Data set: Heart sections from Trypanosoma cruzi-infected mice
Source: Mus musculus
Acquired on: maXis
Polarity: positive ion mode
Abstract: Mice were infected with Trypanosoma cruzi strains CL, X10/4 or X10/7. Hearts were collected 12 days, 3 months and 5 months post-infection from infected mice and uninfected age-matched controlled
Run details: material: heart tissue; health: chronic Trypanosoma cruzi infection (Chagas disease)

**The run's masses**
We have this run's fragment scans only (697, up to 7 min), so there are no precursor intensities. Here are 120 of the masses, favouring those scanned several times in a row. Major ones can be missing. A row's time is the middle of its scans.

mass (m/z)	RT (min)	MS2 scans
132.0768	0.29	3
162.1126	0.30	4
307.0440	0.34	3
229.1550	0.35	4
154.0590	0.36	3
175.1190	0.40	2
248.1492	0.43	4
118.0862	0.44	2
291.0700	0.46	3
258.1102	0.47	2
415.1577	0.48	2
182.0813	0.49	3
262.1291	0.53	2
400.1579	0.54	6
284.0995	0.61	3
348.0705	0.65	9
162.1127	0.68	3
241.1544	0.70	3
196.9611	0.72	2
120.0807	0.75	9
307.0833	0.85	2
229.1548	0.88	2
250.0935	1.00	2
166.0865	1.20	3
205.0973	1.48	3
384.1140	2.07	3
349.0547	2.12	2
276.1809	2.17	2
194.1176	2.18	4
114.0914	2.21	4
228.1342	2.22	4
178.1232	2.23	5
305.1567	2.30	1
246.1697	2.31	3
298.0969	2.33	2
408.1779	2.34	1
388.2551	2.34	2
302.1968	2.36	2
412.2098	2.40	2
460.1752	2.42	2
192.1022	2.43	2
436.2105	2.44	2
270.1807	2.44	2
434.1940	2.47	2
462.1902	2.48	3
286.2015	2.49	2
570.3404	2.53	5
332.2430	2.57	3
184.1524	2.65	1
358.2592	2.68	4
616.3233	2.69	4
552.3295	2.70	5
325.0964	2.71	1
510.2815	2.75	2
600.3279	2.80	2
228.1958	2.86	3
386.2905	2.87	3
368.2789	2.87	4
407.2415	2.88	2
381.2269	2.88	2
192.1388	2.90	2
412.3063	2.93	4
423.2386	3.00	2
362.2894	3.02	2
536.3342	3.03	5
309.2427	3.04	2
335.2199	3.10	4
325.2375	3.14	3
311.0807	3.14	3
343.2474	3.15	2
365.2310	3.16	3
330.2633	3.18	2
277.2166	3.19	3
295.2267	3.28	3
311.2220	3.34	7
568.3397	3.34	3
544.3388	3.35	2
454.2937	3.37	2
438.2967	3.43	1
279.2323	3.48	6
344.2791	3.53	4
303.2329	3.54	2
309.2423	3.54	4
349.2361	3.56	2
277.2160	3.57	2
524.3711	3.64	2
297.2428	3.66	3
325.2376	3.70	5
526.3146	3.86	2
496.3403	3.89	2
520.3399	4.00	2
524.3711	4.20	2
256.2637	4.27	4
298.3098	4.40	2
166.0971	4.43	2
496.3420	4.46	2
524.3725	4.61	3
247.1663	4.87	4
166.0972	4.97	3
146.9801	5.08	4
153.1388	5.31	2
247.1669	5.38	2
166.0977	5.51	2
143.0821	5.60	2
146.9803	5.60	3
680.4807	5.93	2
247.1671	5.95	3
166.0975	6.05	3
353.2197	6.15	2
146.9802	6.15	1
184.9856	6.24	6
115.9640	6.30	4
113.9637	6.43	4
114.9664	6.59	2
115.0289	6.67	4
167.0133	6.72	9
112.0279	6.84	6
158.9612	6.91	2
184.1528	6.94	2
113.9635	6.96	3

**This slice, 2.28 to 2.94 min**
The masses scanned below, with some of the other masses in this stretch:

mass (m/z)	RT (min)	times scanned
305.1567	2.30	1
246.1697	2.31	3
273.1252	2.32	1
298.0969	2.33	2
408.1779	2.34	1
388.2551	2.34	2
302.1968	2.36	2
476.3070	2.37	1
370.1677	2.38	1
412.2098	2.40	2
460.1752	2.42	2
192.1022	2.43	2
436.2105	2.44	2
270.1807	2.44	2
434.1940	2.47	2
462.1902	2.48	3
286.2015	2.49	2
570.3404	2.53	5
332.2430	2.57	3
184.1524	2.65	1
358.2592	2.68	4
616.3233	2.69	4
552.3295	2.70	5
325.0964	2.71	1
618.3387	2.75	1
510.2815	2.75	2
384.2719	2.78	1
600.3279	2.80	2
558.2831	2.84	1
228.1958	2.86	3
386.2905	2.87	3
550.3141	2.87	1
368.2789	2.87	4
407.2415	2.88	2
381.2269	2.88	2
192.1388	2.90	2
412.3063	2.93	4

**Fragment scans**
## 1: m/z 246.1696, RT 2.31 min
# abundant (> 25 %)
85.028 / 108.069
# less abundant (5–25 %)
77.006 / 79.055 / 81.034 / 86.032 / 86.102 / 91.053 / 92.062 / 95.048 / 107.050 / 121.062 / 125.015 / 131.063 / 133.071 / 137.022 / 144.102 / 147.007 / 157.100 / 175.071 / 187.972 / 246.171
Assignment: Tentative composition C12H24NO4+. (p = 0.81).
Peak assignments:
246.171 C12H24NO4+ (precursor)
144.102 C7H14NO2+ loss of C5H10O2
95.048 C6H7O+
91.053 C7H7+
85.028 C4H5O2+ loss of C8H19NO2
81.034 C5H5O+
79.055 C6H7+

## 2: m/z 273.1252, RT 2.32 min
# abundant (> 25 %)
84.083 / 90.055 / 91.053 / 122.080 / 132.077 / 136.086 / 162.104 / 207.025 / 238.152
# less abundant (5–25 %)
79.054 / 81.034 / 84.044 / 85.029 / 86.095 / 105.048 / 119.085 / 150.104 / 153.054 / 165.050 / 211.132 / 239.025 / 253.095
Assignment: By mass alone: 90.055 C3H8NO2+, 86.095 C5H12N+, 85.029 C4H5O2+, 84.044 C4H6NO+. Possible markers: 86.095 (leucine or isoleucine immonium), 84.044 (glutamate or glutamine fragment).

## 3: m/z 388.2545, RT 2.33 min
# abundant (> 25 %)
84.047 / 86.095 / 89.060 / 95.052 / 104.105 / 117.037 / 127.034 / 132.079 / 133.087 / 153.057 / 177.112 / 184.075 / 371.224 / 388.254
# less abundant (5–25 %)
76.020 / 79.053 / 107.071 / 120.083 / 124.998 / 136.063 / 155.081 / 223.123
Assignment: By mass alone: 89.060 C4H9O2+, 86.095 C5H12N+. Possible markers: 89.060 (polyethylene glycol unit).

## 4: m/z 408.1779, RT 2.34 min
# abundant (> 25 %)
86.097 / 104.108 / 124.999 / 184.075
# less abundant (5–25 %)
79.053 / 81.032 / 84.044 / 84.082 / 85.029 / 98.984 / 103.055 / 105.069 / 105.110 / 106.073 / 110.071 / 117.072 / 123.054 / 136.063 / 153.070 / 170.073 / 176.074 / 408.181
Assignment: Tentative composition C17H31NO8P+. (p = 0.70).
Peak assignments:
408.181 C17H31NO8P+ (precursor)
184.075 C12H10NO+
153.070 C12H9+
124.999 C2H6O4P+
105.069 C8H9+
104.108 C5H14NO+
103.055 C8H7+
98.984 H4O4P+
86.097 C5H12N+
85.029 C4H5O2+
84.082 C5H10N+
84.044 C4H6NO+
79.053 C6H7+

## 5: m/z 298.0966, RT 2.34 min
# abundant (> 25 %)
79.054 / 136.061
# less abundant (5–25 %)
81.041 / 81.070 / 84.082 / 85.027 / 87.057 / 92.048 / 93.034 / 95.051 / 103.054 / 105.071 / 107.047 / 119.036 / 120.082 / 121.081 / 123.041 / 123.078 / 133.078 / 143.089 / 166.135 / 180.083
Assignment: Likely 5'-methylthioadenosine, CSCC1OC(n2cnc3c(N)ncnc32)C(O)C1O (C11H15N5O3S, [M+H]+). A better scan would help confirm this. (p = 0.81).
Peak assignments:
143.089 C8H15S+ loss of C3HN5O3
136.061 C5H6N5+ protonated adenine
120.082 C8H10N+ loss of C3H6N4O3S
119.036 C5H3N4+ loss of C6H13NO3S
107.047 C5H5N3+•
105.071 C8H9+ loss of C3H7N5O3S
103.054 C8H7+ loss of C3H9N5O3S
93.034 C6H5O+
84.082 C5H10N+
81.070 C6H9+
79.054 C6H7+
Ranked candidates for C11H15N5O3S [M+H]+:
5'-methylthioadenosine, CSCC1OC(n2cnc3c(N)ncnc32)C(O)C1O (0.81)
not listed (0.19)

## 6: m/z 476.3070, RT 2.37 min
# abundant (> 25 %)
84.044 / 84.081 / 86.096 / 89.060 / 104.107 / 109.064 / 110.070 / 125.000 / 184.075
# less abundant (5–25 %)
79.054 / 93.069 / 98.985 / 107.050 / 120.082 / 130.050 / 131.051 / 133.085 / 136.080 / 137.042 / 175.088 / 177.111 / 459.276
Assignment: By mass alone: 130.050 C5H8NO3+, 120.082 C8H10N+, 104.107 C5H14NO+, 89.060 C4H9O2+, 86.096 C5H12N+, 84.081 C5H10N+, 84.044 C4H6NO+, 79.054 C6H7+. Possible markers: 120.082 (phenylalanine immonium), 104.107 (choline), 89.060 (polyethylene glycol unit).

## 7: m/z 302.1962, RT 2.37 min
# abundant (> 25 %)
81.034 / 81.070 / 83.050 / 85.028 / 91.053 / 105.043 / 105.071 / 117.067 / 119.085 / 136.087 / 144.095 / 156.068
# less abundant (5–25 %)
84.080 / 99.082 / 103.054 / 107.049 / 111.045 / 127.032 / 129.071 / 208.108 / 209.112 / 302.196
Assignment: Ion C15H28NO5+, likely [M+H]+ of C15H27NO5; structure open. A better scan would help confirm this. (p = 0.75).
Peak assignments:
302.196 C15H28NO5+ (precursor)
136.087 C9H12O+•
119.085 C9H11+
111.045 C6H7O2+ loss of C9H21NO3
107.049 C7H7O+
103.054 C8H7+
99.082 C6H11O+
91.053 C7H7+
85.028 C4H5O2+
84.080 C5H10N+
83.050 C5H7O+
81.070 C6H9+
81.034 C5H5O+

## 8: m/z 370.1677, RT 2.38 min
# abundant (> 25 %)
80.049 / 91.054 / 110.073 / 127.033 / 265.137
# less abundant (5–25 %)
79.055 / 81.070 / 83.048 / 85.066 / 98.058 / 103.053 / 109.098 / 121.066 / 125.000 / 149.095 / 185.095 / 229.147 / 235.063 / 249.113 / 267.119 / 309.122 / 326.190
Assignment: Losses from the precursor: C2H8NO4P to 229.147. By mass alone: 91.054 C7H7+, 81.070 C6H9+, 80.049 C5H6N+, 79.055 C6H7+. Possible markers: 91.054 (benzyl or tropylium).

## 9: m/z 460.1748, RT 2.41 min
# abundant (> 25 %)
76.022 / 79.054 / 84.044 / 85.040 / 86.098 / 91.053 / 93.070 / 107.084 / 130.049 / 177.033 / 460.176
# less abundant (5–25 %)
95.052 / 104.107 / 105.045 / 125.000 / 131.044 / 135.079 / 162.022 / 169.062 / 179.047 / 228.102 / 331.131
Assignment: Losses from the precursor: C5H7NO3 to 331.131. By mass alone: 104.107 C5H14NO+, 93.070 C7H9+, 85.040 C3H5N2O+, 84.044 C4H6NO+, 79.054 C6H7+. Possible markers: 104.107 (choline), 84.044 (glutamate or glutamine fragment). Tentative formulas, best first: C19H30N3O8S+, score 0.11.

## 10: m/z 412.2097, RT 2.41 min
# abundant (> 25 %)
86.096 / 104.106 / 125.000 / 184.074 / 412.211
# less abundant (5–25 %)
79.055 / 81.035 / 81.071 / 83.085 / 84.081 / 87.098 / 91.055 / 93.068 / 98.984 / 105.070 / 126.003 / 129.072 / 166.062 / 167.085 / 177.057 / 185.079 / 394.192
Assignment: Tentatively the lipid LPC 9:1;O (C17H34NO8P, [M+H]+). (p = 0.85).
Peak assignments:
412.211 C17H35NO8P+ (precursor)
167.085 C13H11+
166.062 C5H13NO3P+
125.000 C2H6O4P+
105.070 C8H9+
104.106 C5H14NO+
98.984 H4O4P+
91.055 C7H7+
86.096 C5H12N+
84.081 C5H10N+
83.085 C6H11+
81.035 C5H5O+
79.055 C6H7+

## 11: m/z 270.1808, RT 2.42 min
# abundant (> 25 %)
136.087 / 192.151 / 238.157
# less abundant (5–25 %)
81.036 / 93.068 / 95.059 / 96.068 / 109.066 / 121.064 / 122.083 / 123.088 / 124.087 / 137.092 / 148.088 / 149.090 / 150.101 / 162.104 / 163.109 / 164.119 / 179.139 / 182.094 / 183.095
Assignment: Ion C13H24N3O3+, likely [M+H]+ of C13H23N3O3; structure open. (p = 0.80).
Peak assignments:
238.157 C12H20N3O2+ loss of CH4O
182.094 C10H14O3+•
179.139 C7H19N2O3+ loss of C6H5N
164.119 C9H14N3+ loss of C4H10O3
150.101 C8H12N3+ loss of C5H12O3
136.087 C7H10N3+ loss of C6H14O3
124.087 C6H10N3+ loss of C7H14O3
122.083 C7H10N2+•
121.064 C8H9O+ loss of C5H15N3O2
95.059 C5H7N2+ loss of C8H17NO3

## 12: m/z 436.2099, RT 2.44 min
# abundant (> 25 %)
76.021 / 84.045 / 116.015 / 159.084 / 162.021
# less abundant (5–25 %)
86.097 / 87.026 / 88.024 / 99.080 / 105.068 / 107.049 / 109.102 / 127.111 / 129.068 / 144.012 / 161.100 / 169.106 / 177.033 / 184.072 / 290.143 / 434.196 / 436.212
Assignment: Ion C18H34N3O7S+, likely [M+H]+ of C18H33N3O7S; structure open. (p = 0.86).
Peak assignments:
436.212 C18H34N3O7S+ (precursor)
290.143 C13H24NO4S+ loss of C5H10N2O3
161.100 C8H17OS+
159.084 C8H15OS+
144.012 C5H6NO2S+
127.111 C8H15O+
109.102 C8H13+
107.049 C7H7O+
99.080 C6H11O+
87.026 C4H7S+
86.097 C5H12N+
84.045 C4H6NO+
76.021 C2H6NS+
Ranked candidates for C18H33N3O7S [M+H]+:
NC(CCC(=O)NC(CSCCCCCCCCO)C(=O)NCC(=O)O)C(=O)O (in silico) (0.06)
CCCCCC(CCO)SCC(NC(=O)CCC(N)C(=O)O)C(=O)NCC(=O)O (in silico) (0.05)
Glutamyl-S-(C8H17O)-cysteinylglycine, CCCCCCCC(O)SCC(NC(=O)CCC(N)C(=O)O)C(=O)NCC(=O)O (0.03)
not listed (0.86)

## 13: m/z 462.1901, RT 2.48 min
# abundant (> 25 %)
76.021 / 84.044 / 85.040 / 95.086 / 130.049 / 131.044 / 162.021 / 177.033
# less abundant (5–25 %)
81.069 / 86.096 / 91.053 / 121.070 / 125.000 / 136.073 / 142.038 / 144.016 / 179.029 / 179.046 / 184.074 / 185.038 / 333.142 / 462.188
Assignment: Ion C19H32N3O8S+, likely [M+H]+ of C19H31N3O8S; structure open. (p = 0.76).
Peak assignments:
462.188 C19H32N3O8S+ (precursor)
179.046 C8H7N2O3+
144.016 C4H4N2O4+•
131.044 C4H7N2O3+
130.049 C5H8NO3+
95.086 C7H11+
91.053 C7H7+
86.096 C5H12N+
85.040 C3H5N2O+
84.044 C4H6NO+
81.069 C6H9+
76.021 C2H6NS+

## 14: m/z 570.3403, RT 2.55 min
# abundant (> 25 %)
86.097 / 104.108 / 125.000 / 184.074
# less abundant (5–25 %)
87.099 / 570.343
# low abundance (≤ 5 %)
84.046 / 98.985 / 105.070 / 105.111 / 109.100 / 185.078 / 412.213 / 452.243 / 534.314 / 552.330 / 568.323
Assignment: By mass alone: 104.108 C5H14NO+, 86.097 C5H12N+. Possible markers: 104.108 (choline). Tentative formulas, best first: C31H49NNaO7+, score 0.40.

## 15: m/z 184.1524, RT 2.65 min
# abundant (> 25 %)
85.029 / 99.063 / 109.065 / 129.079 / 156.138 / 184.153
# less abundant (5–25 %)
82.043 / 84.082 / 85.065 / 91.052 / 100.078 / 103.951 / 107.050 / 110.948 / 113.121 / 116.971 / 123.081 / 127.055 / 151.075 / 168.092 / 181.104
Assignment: Unassigned.

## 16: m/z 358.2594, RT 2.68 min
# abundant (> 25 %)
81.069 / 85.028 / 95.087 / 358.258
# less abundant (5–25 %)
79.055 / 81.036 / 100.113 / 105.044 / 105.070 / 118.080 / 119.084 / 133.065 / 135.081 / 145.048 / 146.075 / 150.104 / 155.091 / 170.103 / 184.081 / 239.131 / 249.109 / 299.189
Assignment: Tentative composition C19H36NO5+. (p = 0.83).
Peak assignments:
358.258 C19H36NO5+ (precursor)
150.104 C10H14O+•
135.081 C9H11O+
133.065 C9H9O+
119.084 C9H11+
105.070 C8H9+
100.113 C6H14N+
95.087 C7H11+
85.028 C4H5O2+
81.069 C6H9+
79.055 C6H7+

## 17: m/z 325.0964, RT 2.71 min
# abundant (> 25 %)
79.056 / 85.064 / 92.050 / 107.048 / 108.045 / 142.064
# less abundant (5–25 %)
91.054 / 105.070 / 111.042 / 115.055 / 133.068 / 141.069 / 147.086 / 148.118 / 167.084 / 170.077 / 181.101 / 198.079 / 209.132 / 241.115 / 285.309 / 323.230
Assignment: Ion C13H17N4O4S+, likely [M+H]+ of C13H16N4O4S; structure open. (p = 0.93). Likely class: Benzene and substituted derivatives. A better scan would help confirm this.
Peak assignments:
147.086 C4H11N4O2+ loss of C9H6O2S
142.064 C10H8N+ loss of C3H9N3O4S
141.069 C11H9+ loss of C2H8N4O4S
133.068 C6H13OS+ loss of C7H4N4O3
115.055 C9H7+
111.042 C4H5N3O+•
108.045 C6H6NO+
107.048 C5H5N3+•
105.070 C8H9+
92.050 C6H6N+
91.054 C7H7+
Ranked candidates for C13H16N4O4S [M+H]+:
CCOc1cc(NS(=O)(=O)c2ccc(N)cc2)nc(OC)n1 (in silico) (0.14)
CCOc1nc(NS(=O)(=O)c2ccc(N)cc2)cc(OC)n1 (in silico) (0.04)
not listed (0.82)

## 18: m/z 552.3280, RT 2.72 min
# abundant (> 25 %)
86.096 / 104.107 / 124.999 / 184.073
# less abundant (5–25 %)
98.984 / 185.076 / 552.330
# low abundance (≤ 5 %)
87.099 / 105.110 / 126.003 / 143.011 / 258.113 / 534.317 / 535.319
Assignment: Tentatively the lipid PC 18:1;O (C26H50NO9P, [M+H]+). (p = 0.75).
Peak assignments:
552.330 C26H51NO9P+ (precursor)
184.073 C5H15NO4P+
124.999 C2H6O4P+
104.107 C5H14NO+
98.984 H4O4P+
86.096 C5H12N+

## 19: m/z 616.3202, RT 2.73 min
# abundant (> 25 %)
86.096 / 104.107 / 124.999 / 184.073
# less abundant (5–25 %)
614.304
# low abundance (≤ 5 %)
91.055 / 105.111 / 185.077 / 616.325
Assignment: Tentatively the lipid LPC 22:6;O3 (C30H50NO10P, [M+H]+). (p = 0.66).
Peak assignments:
616.325 C30H51NO10P+ (precursor)
184.073 C5H15NO4P+
124.999 C2H6O4P+
104.107 C5H14NO+
86.096 C5H12N+

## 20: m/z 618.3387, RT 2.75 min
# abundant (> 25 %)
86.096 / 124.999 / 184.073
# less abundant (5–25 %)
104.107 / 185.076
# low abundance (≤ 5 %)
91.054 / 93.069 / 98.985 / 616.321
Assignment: Ion C30H53NO10P+, likely [M+H]+ of C30H52NO10P; structure open. (p = 0.74).
Peak assignments:
184.073 C5H15NO4P+
124.999 C2H6O4P+
104.107 C5H14NO+
86.096 C5H12N+

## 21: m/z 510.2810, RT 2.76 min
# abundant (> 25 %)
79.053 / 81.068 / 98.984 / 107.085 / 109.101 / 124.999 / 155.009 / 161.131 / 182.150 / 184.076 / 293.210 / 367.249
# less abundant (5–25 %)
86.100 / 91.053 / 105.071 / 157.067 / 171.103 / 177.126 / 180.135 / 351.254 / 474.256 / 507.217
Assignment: By mass alone: 109.101 C8H13+, 107.085 C8H11+, 105.071 C8H9+.

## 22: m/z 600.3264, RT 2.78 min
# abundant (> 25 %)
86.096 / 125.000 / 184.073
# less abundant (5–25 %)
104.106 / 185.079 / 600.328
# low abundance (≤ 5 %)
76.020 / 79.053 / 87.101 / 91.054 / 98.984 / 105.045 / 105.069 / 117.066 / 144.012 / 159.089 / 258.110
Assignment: Appears at about the same time as scan 20, and together they fit one molecule, C30H52NO10P, as [M+H]+ there and [M+H-H2O]+ here. So this ion is probably C30H51NO9P+.
Peak assignments:
600.328 C30H51NO9P+ (precursor)
184.073 C5H15NO4P+
125.000 C2H6O4P+
104.106 C5H14NO+
98.984 H4O4P+
91.054 C7H7+
86.096 C5H12N+

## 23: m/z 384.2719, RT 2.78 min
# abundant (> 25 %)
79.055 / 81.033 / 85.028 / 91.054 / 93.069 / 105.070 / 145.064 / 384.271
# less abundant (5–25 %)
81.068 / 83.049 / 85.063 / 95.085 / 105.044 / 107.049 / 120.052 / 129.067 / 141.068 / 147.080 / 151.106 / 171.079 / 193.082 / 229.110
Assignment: Tentative composition C21H38NO5+. A better scan would help confirm this.

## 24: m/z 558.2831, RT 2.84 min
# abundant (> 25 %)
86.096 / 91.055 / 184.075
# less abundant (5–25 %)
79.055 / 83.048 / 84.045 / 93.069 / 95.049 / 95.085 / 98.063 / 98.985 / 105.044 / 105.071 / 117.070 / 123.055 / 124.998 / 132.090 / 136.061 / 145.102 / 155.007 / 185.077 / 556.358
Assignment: By mass alone: 117.070 C9H9+, 105.071 C8H9+, 95.085 C7H11+, 91.055 C7H7+, 86.096 C5H12N+, 84.045 C4H6NO+, 79.055 C6H7+. Possible markers: 91.055 (benzyl or tropylium).

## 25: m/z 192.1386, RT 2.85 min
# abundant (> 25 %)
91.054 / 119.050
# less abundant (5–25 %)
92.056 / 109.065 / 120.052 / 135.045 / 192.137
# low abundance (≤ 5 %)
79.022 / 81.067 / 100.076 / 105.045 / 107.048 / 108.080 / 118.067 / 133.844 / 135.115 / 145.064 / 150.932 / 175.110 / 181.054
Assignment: Composition C12H18NO+; not identified further. A better scan would help confirm this. (p = 0.98).
Peak assignments:
192.137 C12H18NO+ (precursor)
119.050 C8H7O+ loss of C4H11N
109.065 C7H9O+ loss of C5H9N
107.048 C7H7O+ loss of C5H11N
100.076 C5H10NO+ loss of C7H8
91.054 C7H7+ loss of C5H11NO

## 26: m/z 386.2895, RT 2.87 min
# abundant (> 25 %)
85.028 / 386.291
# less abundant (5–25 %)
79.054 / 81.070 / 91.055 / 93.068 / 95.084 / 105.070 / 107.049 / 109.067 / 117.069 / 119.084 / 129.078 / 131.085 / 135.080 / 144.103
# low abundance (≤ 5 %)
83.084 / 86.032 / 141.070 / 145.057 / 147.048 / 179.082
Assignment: Fragments are those of a acylcarnitine. Mass fits CAR 14:1;O, C21H39NO5, as [M+H]+. Only the carbons, unsaturation and extra oxygens of the chain are known.
Peak assignments:
386.291 C21H40NO5+ (precursor)
144.103 C7H14NO2+
135.080 C9H11O+
131.085 C10H11+
117.069 C9H9+
107.049 C7H7O+
105.070 C8H9+
91.055 C7H7+
85.028 C4H5O2+
81.070 C6H9+
79.054 C6H7+

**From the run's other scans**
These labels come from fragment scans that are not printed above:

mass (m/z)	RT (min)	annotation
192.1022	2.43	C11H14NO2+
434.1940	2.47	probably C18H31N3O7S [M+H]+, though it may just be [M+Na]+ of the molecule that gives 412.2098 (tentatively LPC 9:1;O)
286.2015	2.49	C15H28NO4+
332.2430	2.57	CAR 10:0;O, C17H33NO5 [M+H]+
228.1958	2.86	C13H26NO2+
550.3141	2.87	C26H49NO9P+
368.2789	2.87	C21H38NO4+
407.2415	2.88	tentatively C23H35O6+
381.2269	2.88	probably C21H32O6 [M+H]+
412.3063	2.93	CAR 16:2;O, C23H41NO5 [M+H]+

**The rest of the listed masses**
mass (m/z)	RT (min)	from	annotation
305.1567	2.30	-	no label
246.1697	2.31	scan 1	tentatively C12H24NO4+
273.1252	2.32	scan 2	no label
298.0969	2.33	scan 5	likely 5'-methylthioadenosine, C11H15N5O3S [M+H]+
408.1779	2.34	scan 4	tentatively C17H31NO8P+
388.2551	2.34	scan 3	no label
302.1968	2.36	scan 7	probably C15H27NO5 [M+H]+
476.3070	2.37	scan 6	no label
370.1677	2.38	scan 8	no label
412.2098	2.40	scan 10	tentatively LPC 9:1;O, C17H34NO8P [M+H]+
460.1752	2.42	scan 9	no label
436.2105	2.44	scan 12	probably C18H33N3O7S [M+H]+
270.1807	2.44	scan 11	probably C13H23N3O3 [M+H]+
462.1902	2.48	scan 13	probably C19H31N3O8S [M+H]+
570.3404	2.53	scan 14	no label
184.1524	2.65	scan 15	no label
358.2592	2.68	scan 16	tentatively C19H36NO5+
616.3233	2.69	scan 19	tentatively LPC 22:6;O3, C30H50NO10P [M+H]+
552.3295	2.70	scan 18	tentatively PC 18:1;O, C26H50NO9P [M+H]+
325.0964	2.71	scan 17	probably C13H16N4O4S [M+H]+
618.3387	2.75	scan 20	probably C30H52NO10P [M+H]+
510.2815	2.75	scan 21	no label
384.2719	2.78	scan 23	tentatively C21H38NO5+
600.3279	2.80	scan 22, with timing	probably [M+H-H2O]+ of the molecule that gives 618.3387 (C30H52NO10P)
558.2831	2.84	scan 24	no label
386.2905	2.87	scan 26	CAR 14:1;O, C21H39NO5 [M+H]+
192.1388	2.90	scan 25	probably C12H18NO+

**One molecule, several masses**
- At 2.75 min, 2 masses probably come from one molecule, C30H52NO10P: 618.3387 [M+H]+ and 600.3279 [M+H-H2O]+.